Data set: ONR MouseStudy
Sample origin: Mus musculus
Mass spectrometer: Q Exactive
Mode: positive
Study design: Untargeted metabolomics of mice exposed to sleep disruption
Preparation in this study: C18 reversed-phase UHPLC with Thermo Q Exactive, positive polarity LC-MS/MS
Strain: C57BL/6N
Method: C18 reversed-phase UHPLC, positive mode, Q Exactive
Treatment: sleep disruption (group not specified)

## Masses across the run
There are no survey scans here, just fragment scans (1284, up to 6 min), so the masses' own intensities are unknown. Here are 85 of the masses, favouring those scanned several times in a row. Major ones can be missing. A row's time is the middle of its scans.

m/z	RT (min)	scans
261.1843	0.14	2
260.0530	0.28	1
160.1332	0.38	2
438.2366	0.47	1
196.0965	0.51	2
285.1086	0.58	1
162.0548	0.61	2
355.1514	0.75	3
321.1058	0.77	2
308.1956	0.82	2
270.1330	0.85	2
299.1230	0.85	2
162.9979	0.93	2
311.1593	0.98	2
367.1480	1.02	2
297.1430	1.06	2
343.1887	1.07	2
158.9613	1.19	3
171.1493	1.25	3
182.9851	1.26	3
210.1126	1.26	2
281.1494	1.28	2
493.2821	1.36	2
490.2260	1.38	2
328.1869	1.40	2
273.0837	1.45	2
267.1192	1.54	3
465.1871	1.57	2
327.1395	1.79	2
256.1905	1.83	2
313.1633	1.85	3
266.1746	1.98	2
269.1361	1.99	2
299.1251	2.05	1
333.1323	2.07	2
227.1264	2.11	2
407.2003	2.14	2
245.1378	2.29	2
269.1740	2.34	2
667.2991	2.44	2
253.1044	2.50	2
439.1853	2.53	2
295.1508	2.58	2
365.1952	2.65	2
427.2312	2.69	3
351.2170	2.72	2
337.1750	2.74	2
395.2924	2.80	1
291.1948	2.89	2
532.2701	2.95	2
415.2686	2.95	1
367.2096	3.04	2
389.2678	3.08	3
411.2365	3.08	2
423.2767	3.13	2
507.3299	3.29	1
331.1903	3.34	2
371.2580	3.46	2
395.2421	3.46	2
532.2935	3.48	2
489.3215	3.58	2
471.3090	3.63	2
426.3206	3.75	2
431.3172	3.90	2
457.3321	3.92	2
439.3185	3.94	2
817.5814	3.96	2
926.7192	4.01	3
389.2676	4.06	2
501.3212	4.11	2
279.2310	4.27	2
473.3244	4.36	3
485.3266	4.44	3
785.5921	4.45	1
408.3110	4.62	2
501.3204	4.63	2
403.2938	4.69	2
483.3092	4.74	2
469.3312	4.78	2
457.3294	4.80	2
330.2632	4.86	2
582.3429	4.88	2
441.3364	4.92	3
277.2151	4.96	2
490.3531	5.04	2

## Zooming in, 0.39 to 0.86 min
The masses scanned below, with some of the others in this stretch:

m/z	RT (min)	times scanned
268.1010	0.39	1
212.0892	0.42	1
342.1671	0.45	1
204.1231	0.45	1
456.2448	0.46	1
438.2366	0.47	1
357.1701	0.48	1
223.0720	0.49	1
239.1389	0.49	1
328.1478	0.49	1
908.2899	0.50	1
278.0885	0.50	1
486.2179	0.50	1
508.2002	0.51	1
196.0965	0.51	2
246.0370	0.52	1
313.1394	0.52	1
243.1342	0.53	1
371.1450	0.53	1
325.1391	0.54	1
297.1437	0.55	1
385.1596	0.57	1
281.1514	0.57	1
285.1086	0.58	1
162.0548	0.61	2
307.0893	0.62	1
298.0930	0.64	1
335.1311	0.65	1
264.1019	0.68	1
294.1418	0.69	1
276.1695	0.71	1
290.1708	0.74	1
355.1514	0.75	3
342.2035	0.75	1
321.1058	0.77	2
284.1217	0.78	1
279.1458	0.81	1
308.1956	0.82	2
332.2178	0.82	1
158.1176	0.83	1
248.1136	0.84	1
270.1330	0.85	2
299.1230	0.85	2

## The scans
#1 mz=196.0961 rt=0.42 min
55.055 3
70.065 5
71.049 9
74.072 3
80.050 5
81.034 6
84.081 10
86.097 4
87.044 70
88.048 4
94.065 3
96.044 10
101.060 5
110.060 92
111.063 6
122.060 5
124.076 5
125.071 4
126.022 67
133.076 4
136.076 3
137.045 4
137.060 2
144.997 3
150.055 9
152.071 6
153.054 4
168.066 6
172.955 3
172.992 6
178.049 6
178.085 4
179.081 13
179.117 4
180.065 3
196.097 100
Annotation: C10H14NO3+; most likely C10H13NO3 as [M+H]+. No structure assigned.
Peak assignments:
- 70.065 = C4H8N+ (loss of C6H6O3)
- 71.049 = C4H7O+ (loss of C6H7NO2)
- 80.050 = C5H6N+ (loss of C5H8O3)
- 81.034 = C5H5O+ (loss of C5H9NO2)
- 84.081 = C5H10N+ (loss of C5H4O3)
- 87.044 = C4H7O2+ (loss of C6H7NO)
- 96.044 = C5H6NO+ (loss of C5H8O2)
- 101.060 = C5H9O2+ (loss of C5H5NO)
- 110.060 = C6H8NO+ (loss of C4H6O2)
- 122.060 = C7H8NO+ (loss of C3H6O2)
- 124.076 = C7H10NO+ (loss of C3H4O2)
- 150.055 = C8H8NO2+ (loss of C2H6O)
- 152.071 = C8H10NO2+ (loss of C2H4O)
- 168.066 = C8H10NO3+ (loss of C2H4)
- 178.085 = C10H12NO2+ (loss of H2O)
- 196.097 = C10H14NO3+ (precursor)

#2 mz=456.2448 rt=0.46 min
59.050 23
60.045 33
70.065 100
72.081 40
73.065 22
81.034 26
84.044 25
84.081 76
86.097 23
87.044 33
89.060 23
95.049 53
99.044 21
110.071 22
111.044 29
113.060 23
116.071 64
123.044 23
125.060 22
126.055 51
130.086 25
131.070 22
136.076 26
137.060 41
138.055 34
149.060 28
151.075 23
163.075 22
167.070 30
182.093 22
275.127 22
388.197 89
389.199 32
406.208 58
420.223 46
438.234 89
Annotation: Losses from the precursor: H2O to 438.234, 2 H2O to 420.223. Ranked ion formulas (unconfirmed): C19H38NO11+ 0.79. Under C19H38NO11+: peaks explained: 438.234 C19H36NO10+, 420.223 C19H34NO9+, 406.208 C18H32NO9+, 388.197 C18H30NO8+, 167.070 C9H11O3+, 163.075 C10H11O2+, 151.075 C9H11O2+, 149.060 C9H9O2+, 138.055 C7H8NO2+, 137.060 C8H9O2+, 136.076 C8H10NO+, 131.070 C6H11O3+, 130.086 C6H12NO2+, 126.055 C6H8NO2+, 125.060 C7H9O2+, 123.044 C7H7O2+, 116.071 C5H10NO2+, 113.060 C6H9O2+, 111.044 C6H7O2+, 99.044 C5H7O2+, 95.049 C6H7O+, 89.060 C4H9O2+, 87.044 C4H7O2+, 86.097 C5H12N+, 84.081 C5H10N+, 84.044 C4H6NO+, 81.034 C5H5O+, 73.065 C4H9O+, 72.081 C4H10N+, 70.065 C4H8N+, 60.045 C2H6NO+, 59.050 C3H7O+.

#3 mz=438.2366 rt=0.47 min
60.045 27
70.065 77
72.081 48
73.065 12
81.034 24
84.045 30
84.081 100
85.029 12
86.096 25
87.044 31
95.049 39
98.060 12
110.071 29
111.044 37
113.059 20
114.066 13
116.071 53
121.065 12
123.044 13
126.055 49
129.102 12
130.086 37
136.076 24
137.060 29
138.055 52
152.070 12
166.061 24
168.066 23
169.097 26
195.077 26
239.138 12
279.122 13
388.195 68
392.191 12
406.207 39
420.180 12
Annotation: Small ions: 116.071 C5H10NO2+, 87.044 C4H7O2+, 86.096 C5H12N+, 85.029 C4H5O2+, 84.081 C5H10N+, 84.045 C4H6NO+, 72.081 C4H10N+, 70.065 C4H8N+, 60.045 C2H6NO+.

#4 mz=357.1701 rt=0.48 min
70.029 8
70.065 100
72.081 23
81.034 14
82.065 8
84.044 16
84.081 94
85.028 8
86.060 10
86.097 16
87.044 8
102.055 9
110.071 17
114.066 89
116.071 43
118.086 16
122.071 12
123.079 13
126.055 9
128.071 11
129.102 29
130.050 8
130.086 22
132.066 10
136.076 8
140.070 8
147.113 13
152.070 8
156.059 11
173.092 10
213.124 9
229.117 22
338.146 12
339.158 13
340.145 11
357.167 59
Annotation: Losses from the precursor: NH3 to 340.145, H2O to 339.158. Small ions: 132.066 C5H10NO3+, 130.050 C5H8NO3+, 118.086 C5H12NO2+, 116.071 C5H10NO2+, 102.055 C4H8NO2+, 87.044 C4H7O2+, 86.097 C5H12N+, 86.060 C4H8NO+, 85.028 C4H5O2+, 84.081 C5H10N+, 84.044 C4H6NO+, 82.065 C5H8N+, 72.081 C4H10N+, 70.065 C4H8N+, 70.029 C3H4NO+.

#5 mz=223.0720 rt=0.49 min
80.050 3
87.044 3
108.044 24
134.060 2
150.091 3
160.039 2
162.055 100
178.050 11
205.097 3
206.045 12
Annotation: C10H11N2O4+; most likely C10H10N2O4 as [M+H]+. No structure assigned.
Peak assignments:
- 108.044 = C6H6NO+ (loss of C4H5NO3)
- 162.055 = C9H8NO2+ (loss of CH3NO2)
- 178.050 = C9H8NO3+ (loss of CH3NO)
- 206.045 = C10H8NO4+ (loss of NH3)

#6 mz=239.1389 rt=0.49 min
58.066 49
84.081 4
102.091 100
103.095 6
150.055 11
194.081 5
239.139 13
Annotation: C12H19N2O3+; most likely C12H18N2O3 as [M+H]+. No structure assigned.
Structure candidates for C12H18N2O3 [M+H]+, most likely first:
- 1-(1,3-benzodioxol-5-ylamino)-3-(dimethylamino)propan-2-ol, CN(C)CC(O)CNc1ccc2c(c1)OCO2: 18%
- other: 82%
Peak assignments:
- 58.066 = C3H8N+ (loss of C9H11NO3)
- 102.091 = C5H12NO+ (loss of C7H7NO2)
- 150.055 = C8H8NO2+ (loss of C4H11NO)
- 194.081 = C10H12NO3+ (loss of C2H7N)
- 239.139 = C12H19N2O3+ (precursor)

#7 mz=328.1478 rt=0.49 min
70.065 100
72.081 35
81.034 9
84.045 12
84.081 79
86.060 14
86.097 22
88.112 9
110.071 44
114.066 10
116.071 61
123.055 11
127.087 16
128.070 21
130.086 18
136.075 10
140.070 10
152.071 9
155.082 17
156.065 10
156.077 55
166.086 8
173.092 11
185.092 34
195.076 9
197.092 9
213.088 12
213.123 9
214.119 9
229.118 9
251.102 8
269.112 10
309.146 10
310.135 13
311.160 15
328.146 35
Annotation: Ion formula probably C12H23N3NaO6+. Another ion of the same compound would help confirm this.
Peak assignments:
- 70.065 = C4H8N+
- 72.081 = C4H10N+
- 81.034 = C5H5O+
- 84.045 = C4H6NO+
- 84.081 = C5H10N+
- 86.060 = C4H8NO+
- 86.097 = C5H12N+
- 88.112 = C5H14N+
- 110.071 = C5H8N3+
- 114.066 = C4H8N3O+
- 116.071 = C5H10NO2+
- 123.055 = C6H7N2O+
- 127.087 = C6H11N2O+
- 128.070 = C6H10NO2+
- 130.086 = C6H12NO2+ (loss of C6H11N2NaO4)
- 136.075 = C8H10NO+
- 140.070 = C7H10NO2+ (loss of C5H13N2NaO4)
- 152.071 = C8H10NO2+
- 155.082 = C7H11N2O2+ (loss of C5H12NNaO4)
- 156.065 = C7H10NO3+ (loss of C5H13N2NaO3)
- 156.077 = C6H10N3O2+ (loss of C6H13NaO4)
- 166.086 = C9H12NO2+
- 173.092 = C7H13N2O3+ (loss of C5H10NNaO3)
- 185.092 = C8H13N2O3+ (loss of C4H10NNaO3)
- 195.076 = C9H11N2O3+
- 197.092 = C9H13N2O3+
- 213.088 = C9H13N2O4+
- 213.123 = C10H17N2O3+ (loss of C2H6NNaO3)
- 214.119 = C9H16N3O3+ (loss of C3H7NaO3)
- 229.118 = C10H17N2O4+ (loss of C2H6NNaO2)
- 328.146 = C12H23N3NaO6+ (precursor)

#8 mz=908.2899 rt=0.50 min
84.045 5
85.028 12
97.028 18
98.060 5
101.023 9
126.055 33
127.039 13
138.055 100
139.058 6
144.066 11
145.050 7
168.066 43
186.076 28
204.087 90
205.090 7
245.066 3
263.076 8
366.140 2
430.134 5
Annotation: Small ions: 144.066 C6H10NO3+, 101.023 C4H5O3+, 85.028 C4H5O2+, 84.045 C4H6NO+.

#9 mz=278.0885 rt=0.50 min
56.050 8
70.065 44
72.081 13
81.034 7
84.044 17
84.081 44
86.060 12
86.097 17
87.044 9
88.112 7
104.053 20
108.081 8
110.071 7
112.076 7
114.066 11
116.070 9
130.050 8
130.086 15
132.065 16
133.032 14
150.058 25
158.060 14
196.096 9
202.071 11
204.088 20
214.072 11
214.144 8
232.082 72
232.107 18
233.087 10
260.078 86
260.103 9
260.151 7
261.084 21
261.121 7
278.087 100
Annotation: Losses from the precursor: H2O to 260.078, CH2O2 + H2O to 214.072, C2H2O3 to 204.088. Small ions: 132.065 C5H10NO3+, 130.050 C5H8NO3+, 116.070 C5H10NO2+, 108.081 C7H10N+, 88.112 C5H14N+, 87.044 C4H7O2+, 86.097 C5H12N+, 86.060 C4H8NO+, 84.081 C5H10N+, 84.044 C4H6NO+, 72.081 C4H10N+, 70.065 C4H8N+, 56.050 C3H6N+. Ranked ion formulas (unconfirmed): C10H16NO8+ 0.38; C11H20NO3S2+ 0.08.

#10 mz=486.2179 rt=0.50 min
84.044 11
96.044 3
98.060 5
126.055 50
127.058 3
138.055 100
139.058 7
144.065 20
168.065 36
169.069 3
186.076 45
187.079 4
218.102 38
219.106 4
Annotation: Ion formula probably C19H36NO13+.
Peak assignments:
- 84.044 = C4H6NO+
- 98.060 = C5H8NO+
- 126.055 = C6H8NO2+
- 138.055 = C7H8NO2+
- 144.065 = C6H10NO3+
- 168.065 = C8H10NO3+
- 186.076 = C8H12NO4+
- 218.102 = C9H16NO5+

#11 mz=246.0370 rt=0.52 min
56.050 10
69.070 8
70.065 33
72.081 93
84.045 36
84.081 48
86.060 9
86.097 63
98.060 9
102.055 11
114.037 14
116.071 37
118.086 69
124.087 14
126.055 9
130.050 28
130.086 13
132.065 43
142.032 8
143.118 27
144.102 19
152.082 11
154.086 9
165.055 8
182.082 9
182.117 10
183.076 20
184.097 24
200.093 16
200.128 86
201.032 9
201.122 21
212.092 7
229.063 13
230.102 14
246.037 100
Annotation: Composition C10H9NNaO5+; not identified further. Another ion of the same compound would help confirm this. Much of the strong signal is not assigned to this ion.

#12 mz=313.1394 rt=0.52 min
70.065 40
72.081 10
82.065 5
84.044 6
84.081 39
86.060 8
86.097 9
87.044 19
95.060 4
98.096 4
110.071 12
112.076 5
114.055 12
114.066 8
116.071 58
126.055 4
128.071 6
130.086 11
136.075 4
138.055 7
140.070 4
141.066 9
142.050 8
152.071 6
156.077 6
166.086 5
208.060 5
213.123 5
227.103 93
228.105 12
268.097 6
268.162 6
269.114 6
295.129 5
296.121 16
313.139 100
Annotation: Ion formula probably C14H21N2O6+. This spectrum alone may not be enough to confirm it.
Peak assignments:
- 70.065 = C4H8N+
- 72.081 = C4H10N+
- 82.065 = C5H8N+
- 84.044 = C4H6NO+
- 84.081 = C5H10N+
- 86.060 = C4H8NO+
- 86.097 = C5H12N+
- 87.044 = C4H7O2+
- 95.060 = C5H7N2+
- 98.096 = C6H12N+
- 112.076 = C6H10NO+
- 114.055 = C5H8NO2+ (loss of C9H13NO4)
- 116.071 = C5H10NO2+ (loss of C9H11NO4)
- 126.055 = C6H8NO2+ (loss of C8H13NO4)
- 128.071 = C6H10NO2+ (loss of C8H11NO4)
- 130.086 = C6H12NO2+ (loss of C8H9NO4)
- 136.075 = C8H10NO+ (loss of C6H11NO5)
- 138.055 = C7H8NO2+ (loss of C7H13NO4)
- 140.070 = C7H10NO2+ (loss of C7H11NO4)
- 141.066 = C6H9N2O2+ (loss of C8H12O4)
- 142.050 = C6H8NO3+ (loss of C8H13NO3)
- 152.071 = C8H10NO2+ (loss of C6H11NO4)
- 166.086 = C9H12NO2+ (loss of C5H9NO4)
- 208.060 = C10H10NO4+ (loss of C4H11NO2)
- 213.123 = C10H17N2O3+ (loss of C4H4O3)
- 227.103 = C10H15N2O4+ (loss of C4H6O2)
- 269.114 = C12H17N2O5+ (loss of C2H4O)
- 295.129 = C14H19N2O5+ (loss of H2O)
- 313.139 = C14H21N2O6+ (precursor)

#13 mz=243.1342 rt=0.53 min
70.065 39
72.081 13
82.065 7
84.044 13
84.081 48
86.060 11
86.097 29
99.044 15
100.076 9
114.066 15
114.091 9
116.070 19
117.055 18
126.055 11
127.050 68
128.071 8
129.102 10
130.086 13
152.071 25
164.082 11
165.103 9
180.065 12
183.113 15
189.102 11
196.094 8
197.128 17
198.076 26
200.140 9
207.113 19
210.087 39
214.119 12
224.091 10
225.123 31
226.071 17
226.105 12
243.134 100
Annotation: C11H19N2O4+; most likely C11H18N2O4 as [M+H]+. No structure assigned.
Peak assignments:
- 70.065 = C4H8N+ (loss of C7H11NO4)
- 72.081 = C4H10N+ (loss of C7H9NO4)
- 82.065 = C5H8N+ (loss of C6H11NO4)
- 84.044 = C4H6NO+ (loss of C7H13NO3)
- 84.081 = C5H10N+ (loss of C6H9NO4)
- 86.060 = C4H8NO+ (loss of C7H11NO3)
- 86.097 = C5H12N+ (loss of C6H7NO4)
- 99.044 = C5H7O2+ (loss of C6H12N2O2)
- 100.076 = C5H10NO+ (loss of C6H9NO3)
- 114.091 = C6H12NO+ (loss of C5H7NO3)
- 116.070 = C5H10NO2+ (loss of C6H9NO2)
- 117.055 = C5H9O3+ (loss of C6H10N2O)
- 126.055 = C6H8NO2+ (loss of C5H11NO2)
- 127.050 = C5H7N2O2+ (loss of C6H12O2)
- 128.071 = C6H10NO2+ (loss of C5H9NO2)
- 129.102 = C6H13N2O+ (loss of C5H6O3)
- 130.086 = C6H12NO2+ (loss of C5H7NO2)
- 152.071 = C8H10NO2+ (loss of C3H9NO2)
- 165.103 = C9H13N2O+ (loss of C2H6O3)
- 180.065 = C9H10NO3+
- 183.113 = C9H15N2O2+ (loss of C2H4O2)
- 189.102 = C11H13N2O+ (loss of 3 H2O)
- 197.128 = C10H17N2O2+ (loss of CH2O2)
- 198.076 = C9H12NO4+ (loss of C2H7N)
- 207.113 = C11H15N2O2+ (loss of 2 H2O)
- 210.087 = C11H14O4+•
- 225.123 = C11H17N2O3+ (loss of H2O)
- 243.134 = C11H19N2O4+ (precursor)

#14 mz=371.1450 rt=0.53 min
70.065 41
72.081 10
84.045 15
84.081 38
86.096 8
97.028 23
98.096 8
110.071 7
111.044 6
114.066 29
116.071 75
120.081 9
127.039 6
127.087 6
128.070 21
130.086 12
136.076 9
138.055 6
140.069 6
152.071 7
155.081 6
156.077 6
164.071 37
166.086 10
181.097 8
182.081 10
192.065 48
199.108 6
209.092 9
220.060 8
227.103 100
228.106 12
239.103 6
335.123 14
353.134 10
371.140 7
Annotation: Composition C16H23N2O8+; not identified further. Likely class: Carboxylic acids and derivatives.
Peak assignments:
- 70.065 = C4H8N+
- 72.081 = C4H10N+
- 84.045 = C4H6NO+
- 84.081 = C5H10N+
- 86.096 = C5H12N+
- 97.028 = C5H5O2+
- 98.096 = C6H12N+
- 111.044 = C6H7O2+
- 116.071 = C5H10NO2+
- 120.081 = C8H10N+
- 127.039 = C6H7O3+
- 127.087 = C6H11N2O+
- 128.070 = C6H10NO2+
- 130.086 = C6H12NO2+
- 136.076 = C8H10NO+
- 138.055 = C7H8NO2+
- 152.071 = C8H10NO2+
- 155.081 = C7H11N2O2+
- 164.071 = C9H10NO2+
- 166.086 = C9H12NO2+
- 181.097 = C9H13N2O2+ (loss of C7H10O6)
- 182.081 = C9H12NO3+ (loss of C7H11NO5)
- 192.065 = C10H10NO3+ (loss of C6H13NO5)
- 199.108 = C9H15N2O3+ (loss of C7H8O5)
- 209.092 = C10H13N2O3+ (loss of C6H10O5)
- 220.060 = C11H10NO4+ (loss of C5H13NO4)
- 227.103 = C10H15N2O4+ (loss of C6H8O4)
- 239.103 = C11H15N2O4+ (loss of C5H8O4)
- 335.123 = C16H19N2O6+ (loss of 2 H2O)
- 353.134 = C16H21N2O7+ (loss of H2O)

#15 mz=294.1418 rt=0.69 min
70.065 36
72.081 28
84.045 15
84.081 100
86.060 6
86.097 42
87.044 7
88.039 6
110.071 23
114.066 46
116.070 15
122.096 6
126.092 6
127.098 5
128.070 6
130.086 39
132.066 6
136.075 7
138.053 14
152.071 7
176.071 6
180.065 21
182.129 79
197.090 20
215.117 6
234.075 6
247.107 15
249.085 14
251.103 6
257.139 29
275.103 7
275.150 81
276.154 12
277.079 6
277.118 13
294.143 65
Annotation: C12H21N3NaO4+; most likely C12H21N3O4 as [M+Na]+. No structure assigned. Another ion of the same compound would help confirm this.
Peak assignments:
- 70.065 = C4H8N+
- 72.081 = C4H10N+
- 84.045 = C4H6NO+
- 84.081 = C5H10N+
- 86.060 = C4H8NO+
- 86.097 = C5H12N+
- 87.044 = C4H7O2+
- 88.039 = C3H6NO2+
- 110.071 = C5H8N3+ (loss of C7H13NaO4)
- 114.066 = C4H8N3O+ (loss of C8H13NaO3)
- 122.096 = C8H12N+ (loss of C4H9N2NaO4)
- 126.092 = C7H12NO+ (loss of C5H9N2NaO3)
- 128.070 = C6H10NO2+ (loss of C6H11N2NaO2)
- 130.086 = C6H12NO2+ (loss of C6H9N2NaO2)
- 132.066 = C5H10NO3+ (loss of C7H11N2NaO)
- 136.075 = C8H10NO+ (loss of C4H11N2NaO3)
- 138.053 = C5H9NNaO2+ (loss of C7H12N2O2)
- 152.071 = C8H10NO2+ (loss of C4H11N2NaO2)
- 176.071 = C10H10NO2+
- 180.065 = C9H10NO3+
- 182.129 = C9H16N3O+ (loss of C3H5NaO3)
- 197.090 = C7H14N2NaO3+ (loss of C5H7NO)
- 234.075 = C10H13NNaO4+ (loss of C2H8N2)
- 247.107 = C11H16N2NaO3+ (loss of CH5NO)
- 249.085 = C10H14N2NaO4+ (loss of C2H7N)
- 294.143 = C12H21N3NaO4+ (precursor)

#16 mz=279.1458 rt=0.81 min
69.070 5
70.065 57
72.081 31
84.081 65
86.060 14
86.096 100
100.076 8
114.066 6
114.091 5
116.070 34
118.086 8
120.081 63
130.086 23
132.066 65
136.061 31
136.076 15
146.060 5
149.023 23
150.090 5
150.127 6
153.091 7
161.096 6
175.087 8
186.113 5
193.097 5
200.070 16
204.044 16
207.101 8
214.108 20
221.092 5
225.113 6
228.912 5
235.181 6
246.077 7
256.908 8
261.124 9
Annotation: Small ions: 150.127 C10H16N+, 132.066 C5H10NO3+, 120.081 C8H10N+, 118.086 C5H12NO2+, 116.070 C5H10NO2+, 86.096 C5H12N+, 86.060 C4H8NO+, 84.081 C5H10N+, 72.081 C4H10N+, 70.065 C4H8N+.

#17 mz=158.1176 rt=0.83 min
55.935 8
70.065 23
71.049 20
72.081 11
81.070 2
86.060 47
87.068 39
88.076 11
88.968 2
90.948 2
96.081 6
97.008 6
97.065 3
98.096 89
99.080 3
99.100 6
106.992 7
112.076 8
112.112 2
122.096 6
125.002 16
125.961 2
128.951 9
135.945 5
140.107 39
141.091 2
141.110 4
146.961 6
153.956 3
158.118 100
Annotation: C8H16NO2+; most likely C8H15NO2 as [M+H]+. No structure assigned.
Peak assignments:
- 70.065 = C4H8N+ (loss of C4H8O2)
- 71.049 = C4H7O+ (loss of C4H9NO)
- 72.081 = C4H10N+ (loss of C4H6O2)
- 86.060 = C4H8NO+ (loss of C4H8O)
- 88.076 = C4H10NO+ (loss of C4H6O)
- 96.081 = C6H10N+ (loss of C2H6O2)
- 98.096 = C6H12N+ (loss of C2H4O2)
- 112.076 = C6H10NO+ (loss of C2H6O)
- 122.096 = C8H12N+ (loss of 2 H2O)
- 140.107 = C8H14NO+ (loss of H2O)
- 158.118 = C8H16NO2+ (precursor)

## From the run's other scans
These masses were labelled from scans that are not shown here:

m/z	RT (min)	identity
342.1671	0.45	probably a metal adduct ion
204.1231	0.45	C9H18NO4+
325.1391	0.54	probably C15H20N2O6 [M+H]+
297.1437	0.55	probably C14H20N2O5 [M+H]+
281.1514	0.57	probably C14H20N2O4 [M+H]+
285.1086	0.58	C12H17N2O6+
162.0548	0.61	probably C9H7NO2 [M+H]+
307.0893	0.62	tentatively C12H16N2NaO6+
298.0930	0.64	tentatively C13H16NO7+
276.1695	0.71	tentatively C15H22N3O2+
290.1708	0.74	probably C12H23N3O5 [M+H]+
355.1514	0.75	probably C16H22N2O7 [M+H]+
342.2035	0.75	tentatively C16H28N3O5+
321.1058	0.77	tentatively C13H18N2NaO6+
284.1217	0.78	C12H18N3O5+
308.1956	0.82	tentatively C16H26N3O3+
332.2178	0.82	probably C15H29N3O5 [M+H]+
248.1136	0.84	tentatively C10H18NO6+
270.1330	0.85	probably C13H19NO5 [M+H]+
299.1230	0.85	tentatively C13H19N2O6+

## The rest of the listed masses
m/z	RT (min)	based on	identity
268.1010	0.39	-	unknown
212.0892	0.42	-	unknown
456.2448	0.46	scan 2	unknown
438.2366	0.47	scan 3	unknown
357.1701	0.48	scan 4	unknown
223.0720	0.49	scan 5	probably C10H10N2O4 [M+H]+
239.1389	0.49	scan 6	probably C12H18N2O3 [M+H]+
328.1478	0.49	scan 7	tentatively C12H23N3NaO6+
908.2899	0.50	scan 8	unknown
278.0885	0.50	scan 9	unknown
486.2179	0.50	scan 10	tentatively C19H36NO13+
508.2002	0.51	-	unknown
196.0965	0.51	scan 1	probably C10H13NO3 [M+H]+
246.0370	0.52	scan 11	probably C10H9NNaO5+ (the spectrum may be mixed)
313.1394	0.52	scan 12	tentatively C14H21N2O6+
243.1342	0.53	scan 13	probably C11H18N2O4 [M+H]+
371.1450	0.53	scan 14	C16H23N2O8+
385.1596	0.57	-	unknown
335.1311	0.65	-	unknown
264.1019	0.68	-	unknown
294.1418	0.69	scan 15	probably C12H21N3O4 [M+Na]+
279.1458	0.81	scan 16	unknown
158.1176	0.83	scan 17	probably C8H15NO2 [M+H]+